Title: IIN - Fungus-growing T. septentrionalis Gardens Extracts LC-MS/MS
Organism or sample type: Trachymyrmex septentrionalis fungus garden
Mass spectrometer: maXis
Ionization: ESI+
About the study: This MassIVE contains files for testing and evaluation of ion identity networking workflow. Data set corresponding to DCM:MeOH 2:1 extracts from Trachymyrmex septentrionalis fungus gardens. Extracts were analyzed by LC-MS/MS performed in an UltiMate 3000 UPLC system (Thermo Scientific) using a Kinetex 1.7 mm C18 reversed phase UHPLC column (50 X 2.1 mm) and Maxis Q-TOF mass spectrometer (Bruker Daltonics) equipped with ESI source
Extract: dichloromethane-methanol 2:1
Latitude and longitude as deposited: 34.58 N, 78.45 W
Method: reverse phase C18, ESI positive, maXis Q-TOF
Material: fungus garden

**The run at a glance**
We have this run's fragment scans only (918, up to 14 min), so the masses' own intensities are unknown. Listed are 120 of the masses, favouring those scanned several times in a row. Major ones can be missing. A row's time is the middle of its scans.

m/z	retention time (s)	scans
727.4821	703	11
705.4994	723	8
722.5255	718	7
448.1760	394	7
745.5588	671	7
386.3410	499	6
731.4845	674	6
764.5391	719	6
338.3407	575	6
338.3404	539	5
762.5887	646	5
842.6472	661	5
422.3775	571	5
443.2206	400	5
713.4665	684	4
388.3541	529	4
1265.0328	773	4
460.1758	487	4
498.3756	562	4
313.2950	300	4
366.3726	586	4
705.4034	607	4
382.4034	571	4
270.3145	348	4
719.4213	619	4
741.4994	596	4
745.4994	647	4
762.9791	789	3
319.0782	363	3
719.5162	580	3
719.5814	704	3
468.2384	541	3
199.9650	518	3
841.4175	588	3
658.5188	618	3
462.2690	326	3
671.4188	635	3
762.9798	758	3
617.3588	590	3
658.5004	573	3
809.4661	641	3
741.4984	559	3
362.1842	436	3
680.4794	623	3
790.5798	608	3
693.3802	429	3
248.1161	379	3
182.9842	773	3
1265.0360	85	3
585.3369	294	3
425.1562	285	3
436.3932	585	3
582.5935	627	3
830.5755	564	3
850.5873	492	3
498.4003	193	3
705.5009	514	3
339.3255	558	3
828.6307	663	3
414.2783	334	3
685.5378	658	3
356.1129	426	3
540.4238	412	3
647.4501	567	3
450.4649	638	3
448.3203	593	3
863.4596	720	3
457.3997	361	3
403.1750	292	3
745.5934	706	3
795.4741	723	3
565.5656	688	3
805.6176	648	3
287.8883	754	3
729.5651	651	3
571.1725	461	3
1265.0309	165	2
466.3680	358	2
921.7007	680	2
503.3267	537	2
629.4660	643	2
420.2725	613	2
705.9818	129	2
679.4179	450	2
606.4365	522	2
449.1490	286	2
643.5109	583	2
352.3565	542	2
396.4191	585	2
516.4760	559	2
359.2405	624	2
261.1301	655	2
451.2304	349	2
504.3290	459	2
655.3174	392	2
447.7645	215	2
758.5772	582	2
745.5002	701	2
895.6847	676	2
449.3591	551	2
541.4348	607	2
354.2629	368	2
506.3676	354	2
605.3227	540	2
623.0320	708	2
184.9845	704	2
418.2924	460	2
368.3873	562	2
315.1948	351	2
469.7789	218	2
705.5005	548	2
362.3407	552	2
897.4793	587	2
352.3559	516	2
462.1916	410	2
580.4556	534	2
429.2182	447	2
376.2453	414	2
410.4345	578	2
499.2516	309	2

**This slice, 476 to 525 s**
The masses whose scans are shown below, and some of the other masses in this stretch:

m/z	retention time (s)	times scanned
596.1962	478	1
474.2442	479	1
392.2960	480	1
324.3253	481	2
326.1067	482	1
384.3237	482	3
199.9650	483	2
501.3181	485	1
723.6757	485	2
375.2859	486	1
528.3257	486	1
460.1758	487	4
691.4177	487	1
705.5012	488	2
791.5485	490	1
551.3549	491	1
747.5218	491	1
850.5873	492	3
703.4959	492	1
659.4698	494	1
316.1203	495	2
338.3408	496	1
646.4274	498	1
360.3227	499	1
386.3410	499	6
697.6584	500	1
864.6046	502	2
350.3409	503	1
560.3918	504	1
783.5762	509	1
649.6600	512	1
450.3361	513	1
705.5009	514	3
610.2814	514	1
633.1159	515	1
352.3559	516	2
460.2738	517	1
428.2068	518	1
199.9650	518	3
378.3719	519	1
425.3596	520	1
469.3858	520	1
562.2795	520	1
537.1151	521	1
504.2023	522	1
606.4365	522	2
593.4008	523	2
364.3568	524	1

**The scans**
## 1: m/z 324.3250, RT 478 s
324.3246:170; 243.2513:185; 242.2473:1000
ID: C21H42NO+; most likely C21H41NO as [M+H]+. No structure assigned.
Fragment ions: 324.3246 C21H42NO+ (precursor); 242.2473 C15H32NO+ loss of C6H10
Candidates for C21H41NO [M+H]+, with the chance of each: 0.23 CCCCCCCCCCCCCCC(=O)NC1CCCCC1 (in silico); 0.77 not listed

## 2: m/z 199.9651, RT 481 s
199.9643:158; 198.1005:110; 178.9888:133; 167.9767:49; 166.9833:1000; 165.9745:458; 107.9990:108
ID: Tentative composition C7H6NS3+. A better scan would help confirm this. Much of the strong signal is not assigned to this ion.

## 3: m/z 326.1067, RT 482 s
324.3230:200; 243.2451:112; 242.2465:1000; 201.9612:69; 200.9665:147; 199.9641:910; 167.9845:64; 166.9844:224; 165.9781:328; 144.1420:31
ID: Tentative composition C16H24NS3+.
Fragment ions: 199.9641 C7H6NS3+; 165.9781 C7H4NS2+

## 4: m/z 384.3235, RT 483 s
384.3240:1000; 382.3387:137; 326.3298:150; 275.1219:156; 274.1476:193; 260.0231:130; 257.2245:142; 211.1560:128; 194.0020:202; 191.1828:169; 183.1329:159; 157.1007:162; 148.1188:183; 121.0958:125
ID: Fragments with one fitting formula: 121.0958 C4H13N2O2+.

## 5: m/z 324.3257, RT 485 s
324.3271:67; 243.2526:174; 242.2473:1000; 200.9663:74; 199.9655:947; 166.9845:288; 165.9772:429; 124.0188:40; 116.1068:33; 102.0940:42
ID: C21H42NO+; most likely C21H41NO as [M+H]+. No structure assigned. Much of the strong signal is not assigned to this ion.

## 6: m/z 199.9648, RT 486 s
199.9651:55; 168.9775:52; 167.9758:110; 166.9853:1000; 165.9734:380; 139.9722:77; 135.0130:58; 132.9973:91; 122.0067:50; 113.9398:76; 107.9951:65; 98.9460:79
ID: Tentative composition C7H6NS3+. A better scan would help confirm this.
Fragment ions: 199.9651 C7H6NS3+ (precursor); 122.0067 C6H4NS+ loss of CH2S2

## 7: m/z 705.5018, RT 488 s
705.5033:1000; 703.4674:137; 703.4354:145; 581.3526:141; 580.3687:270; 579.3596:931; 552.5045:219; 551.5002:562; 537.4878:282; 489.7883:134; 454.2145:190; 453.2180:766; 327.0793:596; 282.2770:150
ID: No confident match or formula.

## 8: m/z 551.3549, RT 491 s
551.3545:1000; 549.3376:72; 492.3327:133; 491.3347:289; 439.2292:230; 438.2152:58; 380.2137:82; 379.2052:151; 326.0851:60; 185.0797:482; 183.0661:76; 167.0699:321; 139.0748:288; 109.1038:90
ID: C29H52NaO8+; most likely C29H52O8 as [M+Na]+. No structure assigned.
Fragment ions: 551.3545 C29H52NaO8+ (precursor); 491.3347 C27H48NaO6+ loss of C2H4O2; 439.2292 C21H36NaO8+; 183.0661 C9H11O4+; 167.0699 C9H11O3+; 139.0748 C8H11O2+

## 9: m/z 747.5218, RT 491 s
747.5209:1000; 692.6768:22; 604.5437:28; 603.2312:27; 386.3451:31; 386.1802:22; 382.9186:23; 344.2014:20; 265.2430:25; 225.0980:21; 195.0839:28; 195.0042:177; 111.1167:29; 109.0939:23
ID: Fragments with one fitting formula: 111.1167 C8H15+.

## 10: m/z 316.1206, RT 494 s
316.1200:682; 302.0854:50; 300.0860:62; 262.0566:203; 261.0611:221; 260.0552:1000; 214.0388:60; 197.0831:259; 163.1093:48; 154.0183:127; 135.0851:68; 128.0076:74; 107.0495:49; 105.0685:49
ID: Composition C17H19ClN3O+; not identified further. A better scan would help confirm this. Much of the strong signal is not assigned to this ion.

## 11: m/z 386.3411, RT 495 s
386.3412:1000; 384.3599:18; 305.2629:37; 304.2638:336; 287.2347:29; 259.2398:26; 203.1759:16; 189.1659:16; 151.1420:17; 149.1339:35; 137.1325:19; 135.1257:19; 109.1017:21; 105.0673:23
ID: Tentative composition C26H44NO+.
Fragment ions: 386.3412 C26H44NO+ (precursor); 304.2638 C20H34NO+ loss of C6H10; 287.2347 C20H31O+ loss of C6H13N; 259.2398 C19H31+; 137.1325 C10H17+; 109.1017 C8H13+
Candidates for C26H43NO [M+H]+, with the chance of each: 0.15 C=C1CCC2C(CC)(CCC3C(C)(C(=O)NC4CCCCC4)CCCC23C)C1; 0.07 C=CC1(C)CCC2C(CCC3C(C)(C(=O)NC4CCCCC4)CCCC23C)C1; 0.78 not listed

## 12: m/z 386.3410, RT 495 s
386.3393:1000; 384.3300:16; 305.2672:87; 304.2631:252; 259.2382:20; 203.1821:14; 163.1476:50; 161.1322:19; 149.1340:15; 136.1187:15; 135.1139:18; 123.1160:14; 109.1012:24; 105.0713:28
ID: Tentative composition C26H44NO+.
Fragment ions: 386.3393 C26H44NO+ (precursor); 304.2631 C20H34NO+ loss of C6H10; 163.1476 C12H19+; 161.1322 C12H17+; 123.1160 C9H15+; 109.1012 C8H13+
Candidates for C26H43NO [M+H]+, with the chance of each: 0.20 C=C1CCC2C(CC)(CCC3C(C)(C(=O)NC4CCCCC4)CCCC23C)C1; 0.10 C=CC1(C)CCC2C(CCC3C(C)(C(=O)NC4CCCCC4)CCCC23C)C1; 0.08 CC1CCC2C(CCC3C2CCC2(C)C(C(=O)NC4CCCCC4)CCC32)C1; 0.62 not listed

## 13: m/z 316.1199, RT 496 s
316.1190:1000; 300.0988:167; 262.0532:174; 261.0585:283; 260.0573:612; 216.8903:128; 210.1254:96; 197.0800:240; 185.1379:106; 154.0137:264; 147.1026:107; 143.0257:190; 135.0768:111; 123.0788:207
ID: [M+H]+ of C17H18ClN3O; best candidate, uncertain: Bumetrizole, Cc1cc(-n2nc3ccc(Cl)cc3n2)c(O)c(C(C)(C)C)c1.

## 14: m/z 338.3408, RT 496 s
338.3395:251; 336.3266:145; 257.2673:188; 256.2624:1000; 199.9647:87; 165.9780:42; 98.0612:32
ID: C22H44NO+; most likely C22H43NO as [M+H]+. No structure assigned. Likely class: Fatty Acyls.
Fragment ions: 338.3395 C22H44NO+ (precursor); 256.2624 C16H34NO+ loss of C6H10
Candidates for C22H43NO [M+H]+, with the chance of each: 0.53 N-cyclohexylhexadecanamide, CCCCCCCCCCCCCCCC(=O)NC1CCCCC1; 0.47 not listed

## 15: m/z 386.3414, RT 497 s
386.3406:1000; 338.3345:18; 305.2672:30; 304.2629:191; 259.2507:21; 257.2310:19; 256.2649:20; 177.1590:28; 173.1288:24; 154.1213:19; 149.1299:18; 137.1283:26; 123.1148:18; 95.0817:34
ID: Tentative composition C26H44NO+.
Fragment ions: 386.3406 C26H44NO+ (precursor); 304.2629 C20H34NO+ loss of C6H10; 256.2649 C16H34NO+; 154.1213 C9H16NO+

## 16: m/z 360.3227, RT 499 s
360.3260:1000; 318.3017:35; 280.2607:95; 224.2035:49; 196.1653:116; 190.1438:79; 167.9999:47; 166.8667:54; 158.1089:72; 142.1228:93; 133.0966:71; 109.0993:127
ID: Appears at about the same time as scan 14, and together they fit one molecule, C22H43NO, as [M+H]+ there and [M+Na]+ here. That would make the ion C22H43NNaO+.

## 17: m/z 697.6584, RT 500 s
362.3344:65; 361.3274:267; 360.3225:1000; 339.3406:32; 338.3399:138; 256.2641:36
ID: Elutes with scan 14, and the two masses fit one molecule, C22H43NO, as [M+H]+ there and [2M+Na]+ here. Likely N-cyclohexylhexadecanamide, CCCCCCCCCCCCCCCC(=O)NC1CCCCC1 or a close isomer (C22H43NO, [2M+Na]+). Likely class: Fatty Acyls. Another ion of the same compound would help confirm this.
Fragment ions: 360.3225 C22H43NNaO+; 338.3399 C22H44NO+

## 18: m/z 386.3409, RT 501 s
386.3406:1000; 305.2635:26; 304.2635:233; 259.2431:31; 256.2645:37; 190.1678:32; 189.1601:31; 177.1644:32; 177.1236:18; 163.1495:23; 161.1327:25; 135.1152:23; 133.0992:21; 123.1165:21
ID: Tentative composition C26H44NO+.
Fragment ions: 386.3406 C26H44NO+ (precursor); 304.2635 C20H34NO+ loss of C6H10; 259.2431 C19H31+; 256.2645 C16H34NO+; 177.1644 C13H21+; 161.1327 C12H17+; 123.1165 C9H15+

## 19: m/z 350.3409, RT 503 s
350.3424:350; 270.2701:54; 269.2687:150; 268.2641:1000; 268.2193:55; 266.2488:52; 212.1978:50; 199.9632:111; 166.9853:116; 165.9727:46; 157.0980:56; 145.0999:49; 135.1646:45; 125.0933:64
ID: Tentative composition C23H44NO+.
Fragment ions: 350.3424 C23H44NO+ (precursor); 268.2641 C17H34NO+ loss of C6H10; 266.2488 C17H32NO+ loss of C6H12; 145.0999 C11H13+

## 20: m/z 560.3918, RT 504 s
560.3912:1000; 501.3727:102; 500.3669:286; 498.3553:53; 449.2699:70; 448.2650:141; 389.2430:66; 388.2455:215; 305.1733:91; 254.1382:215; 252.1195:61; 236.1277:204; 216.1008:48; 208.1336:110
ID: C31H55NNaO6+; most likely C31H55NO6 as [M+Na]+. No structure assigned.
Fragment ions: 560.3912 C31H55NNaO6+ (precursor); 500.3669 C29H51NNaO4+ loss of C2H4O2; 448.2650 C23H39NNaO6+; 388.2455 C21H35NNaO4+; 252.1195 C11H19NNaO4+; 236.1277 C13H18NO3+; 208.1336 C12H18NO2+

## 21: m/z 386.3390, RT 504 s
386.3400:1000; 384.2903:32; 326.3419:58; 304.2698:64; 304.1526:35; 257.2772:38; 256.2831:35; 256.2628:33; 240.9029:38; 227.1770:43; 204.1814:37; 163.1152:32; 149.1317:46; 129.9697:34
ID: Tentative composition C26H44NO+. A better scan would help confirm this.

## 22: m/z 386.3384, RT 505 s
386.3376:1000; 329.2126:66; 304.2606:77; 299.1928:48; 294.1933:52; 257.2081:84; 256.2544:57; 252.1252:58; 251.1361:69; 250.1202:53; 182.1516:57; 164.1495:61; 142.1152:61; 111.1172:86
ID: Fragments with one fitting formula: 111.1172 C8H15+.

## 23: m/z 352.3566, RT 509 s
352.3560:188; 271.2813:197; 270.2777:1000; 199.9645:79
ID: C23H46NO+; most likely C23H45NO as [M+H]+. No structure assigned.
Fragment ions: 352.3560 C23H46NO+ (precursor); 270.2777 C17H36NO+ loss of C6H10
Candidates for C23H45NO [M+H]+, with the chance of each: 0.25 N-cyclohexylheptadecanamide, CCCCCCCCCCCCCCCCC(=O)NC1CCCCC1; 0.04 CCCCCCCCCCCCCCCC(=O)N(C)C1CCCCC1 (in silico); 0.71 not listed

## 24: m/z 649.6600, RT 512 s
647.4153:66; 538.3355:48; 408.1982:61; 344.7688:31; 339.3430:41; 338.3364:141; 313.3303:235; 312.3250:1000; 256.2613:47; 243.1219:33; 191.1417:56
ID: Ranked ion formulas (unconfirmed): C42H85N2O2+ 0.15.

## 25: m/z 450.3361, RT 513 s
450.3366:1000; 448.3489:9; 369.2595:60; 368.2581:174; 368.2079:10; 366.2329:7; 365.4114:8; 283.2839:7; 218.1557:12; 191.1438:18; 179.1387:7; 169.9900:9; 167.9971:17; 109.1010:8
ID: Tentative composition C30H44NO2+.
Fragment ions: 450.3366 C30H44NO2+ (precursor); 368.2581 C24H34NO2+ loss of C6H10; 191.1438 C13H19O+; 109.1010 C8H13+

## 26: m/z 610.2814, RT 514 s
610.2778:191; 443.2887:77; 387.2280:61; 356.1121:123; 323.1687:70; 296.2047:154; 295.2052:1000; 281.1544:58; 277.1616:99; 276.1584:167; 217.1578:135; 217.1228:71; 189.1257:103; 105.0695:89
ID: Fragments with one fitting formula: 105.0695 C8H9+. Ranked ion formulas (unconfirmed): C34H44NO7S+ 0.09.

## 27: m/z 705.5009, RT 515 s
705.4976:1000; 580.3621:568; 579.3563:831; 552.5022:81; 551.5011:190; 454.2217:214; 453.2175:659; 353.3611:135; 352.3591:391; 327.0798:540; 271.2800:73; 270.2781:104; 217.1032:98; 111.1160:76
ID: Tentative composition C45H70O4P+.
Fragment ions: 705.4976 C45H70O4P+ (precursor); 579.3563 C36H52O4P+; 453.2175 C27H34O4P+; 111.1160 C8H15+

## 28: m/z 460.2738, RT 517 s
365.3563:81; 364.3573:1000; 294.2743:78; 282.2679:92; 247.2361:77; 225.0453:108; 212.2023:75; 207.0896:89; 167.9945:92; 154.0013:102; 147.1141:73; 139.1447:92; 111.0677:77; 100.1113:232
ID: Fragments with one fitting formula: 100.1113 C6H14N+.

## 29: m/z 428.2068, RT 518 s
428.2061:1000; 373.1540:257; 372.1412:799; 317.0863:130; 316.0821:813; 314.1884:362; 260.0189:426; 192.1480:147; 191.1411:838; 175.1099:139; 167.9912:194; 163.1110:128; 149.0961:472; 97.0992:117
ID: C25H34NOS2+; most likely C25H33NOS2 as [M+H]+. No structure assigned. Likely class: Benzothiazoles.
Fragment ions: 428.2061 C25H34NOS2+ (precursor); 316.0821 C17H18NOS2+; 314.1884 C23H24N+; 260.0189 C13H10NOS2+; 163.1110 C11H15O+; 149.0961 C10H13O+

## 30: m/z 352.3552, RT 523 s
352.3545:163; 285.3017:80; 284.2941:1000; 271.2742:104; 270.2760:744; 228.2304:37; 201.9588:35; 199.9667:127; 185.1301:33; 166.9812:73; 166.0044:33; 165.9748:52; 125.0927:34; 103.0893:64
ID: Tentative composition C23H46NO+.
Fragment ions: 352.3545 C23H46NO+ (precursor); 284.2941 C18H38NO+ loss of C5H8

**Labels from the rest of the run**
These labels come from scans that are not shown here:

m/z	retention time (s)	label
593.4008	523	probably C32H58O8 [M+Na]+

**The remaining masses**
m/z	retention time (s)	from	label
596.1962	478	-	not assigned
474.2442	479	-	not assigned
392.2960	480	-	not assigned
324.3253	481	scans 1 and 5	probably C21H41NO [M+H]+
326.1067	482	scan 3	tentatively C16H24NS3+
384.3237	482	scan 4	not assigned
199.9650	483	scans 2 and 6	tentatively C7H6NS3+ (the spectrum may be mixed)
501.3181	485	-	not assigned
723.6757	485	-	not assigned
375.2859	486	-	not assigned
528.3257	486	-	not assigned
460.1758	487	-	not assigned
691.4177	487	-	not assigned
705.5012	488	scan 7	not assigned
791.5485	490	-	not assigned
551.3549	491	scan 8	probably C29H52O8 [M+Na]+
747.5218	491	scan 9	not assigned
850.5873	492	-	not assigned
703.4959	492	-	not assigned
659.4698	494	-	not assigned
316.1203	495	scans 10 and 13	tentatively Bumetrizole, C17H18ClN3O [M+H]+, usually a lab contaminant
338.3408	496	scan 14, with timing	probably [M+H]+ of the molecule that gives 697.6584 (likely N-cyclohexylhexadecanamide or an isomer), usually a lab contaminant
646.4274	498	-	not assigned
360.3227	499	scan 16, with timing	probably [M+Na]+ of the molecule that gives 697.6584 (likely N-cyclohexylhexadecanamide or an isomer), usually a lab contaminant
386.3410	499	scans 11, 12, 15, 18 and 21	tentatively C26H44NO+
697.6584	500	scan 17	likely N-cyclohexylhexadecanamide or an isomer, C22H43NO [2M+Na]+, usually a lab contaminant
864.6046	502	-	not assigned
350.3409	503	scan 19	tentatively C23H44NO+
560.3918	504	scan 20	probably C31H55NO6 [M+Na]+
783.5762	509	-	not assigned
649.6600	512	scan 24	not assigned
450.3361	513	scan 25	tentatively C30H44NO2+
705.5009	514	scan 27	tentatively C45H70O4P+
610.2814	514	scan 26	not assigned
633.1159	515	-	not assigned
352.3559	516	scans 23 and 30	probably C23H45NO [M+H]+
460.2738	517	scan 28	not assigned
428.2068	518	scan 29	probably C25H33NOS2 [M+H]+
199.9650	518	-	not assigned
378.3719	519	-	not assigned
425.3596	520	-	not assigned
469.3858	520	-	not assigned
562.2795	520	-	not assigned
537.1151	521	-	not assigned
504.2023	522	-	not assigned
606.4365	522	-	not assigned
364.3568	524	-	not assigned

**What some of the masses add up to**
- At 500 s, 3 masses probably come from one molecule, likely N-cyclohexylhexadecanamide or an isomer (C22H43NO), usually a lab contaminant: 697.6584 [2M+Na]+, 338.3408 [M+H]+ and 360.3227 [M+Na]+.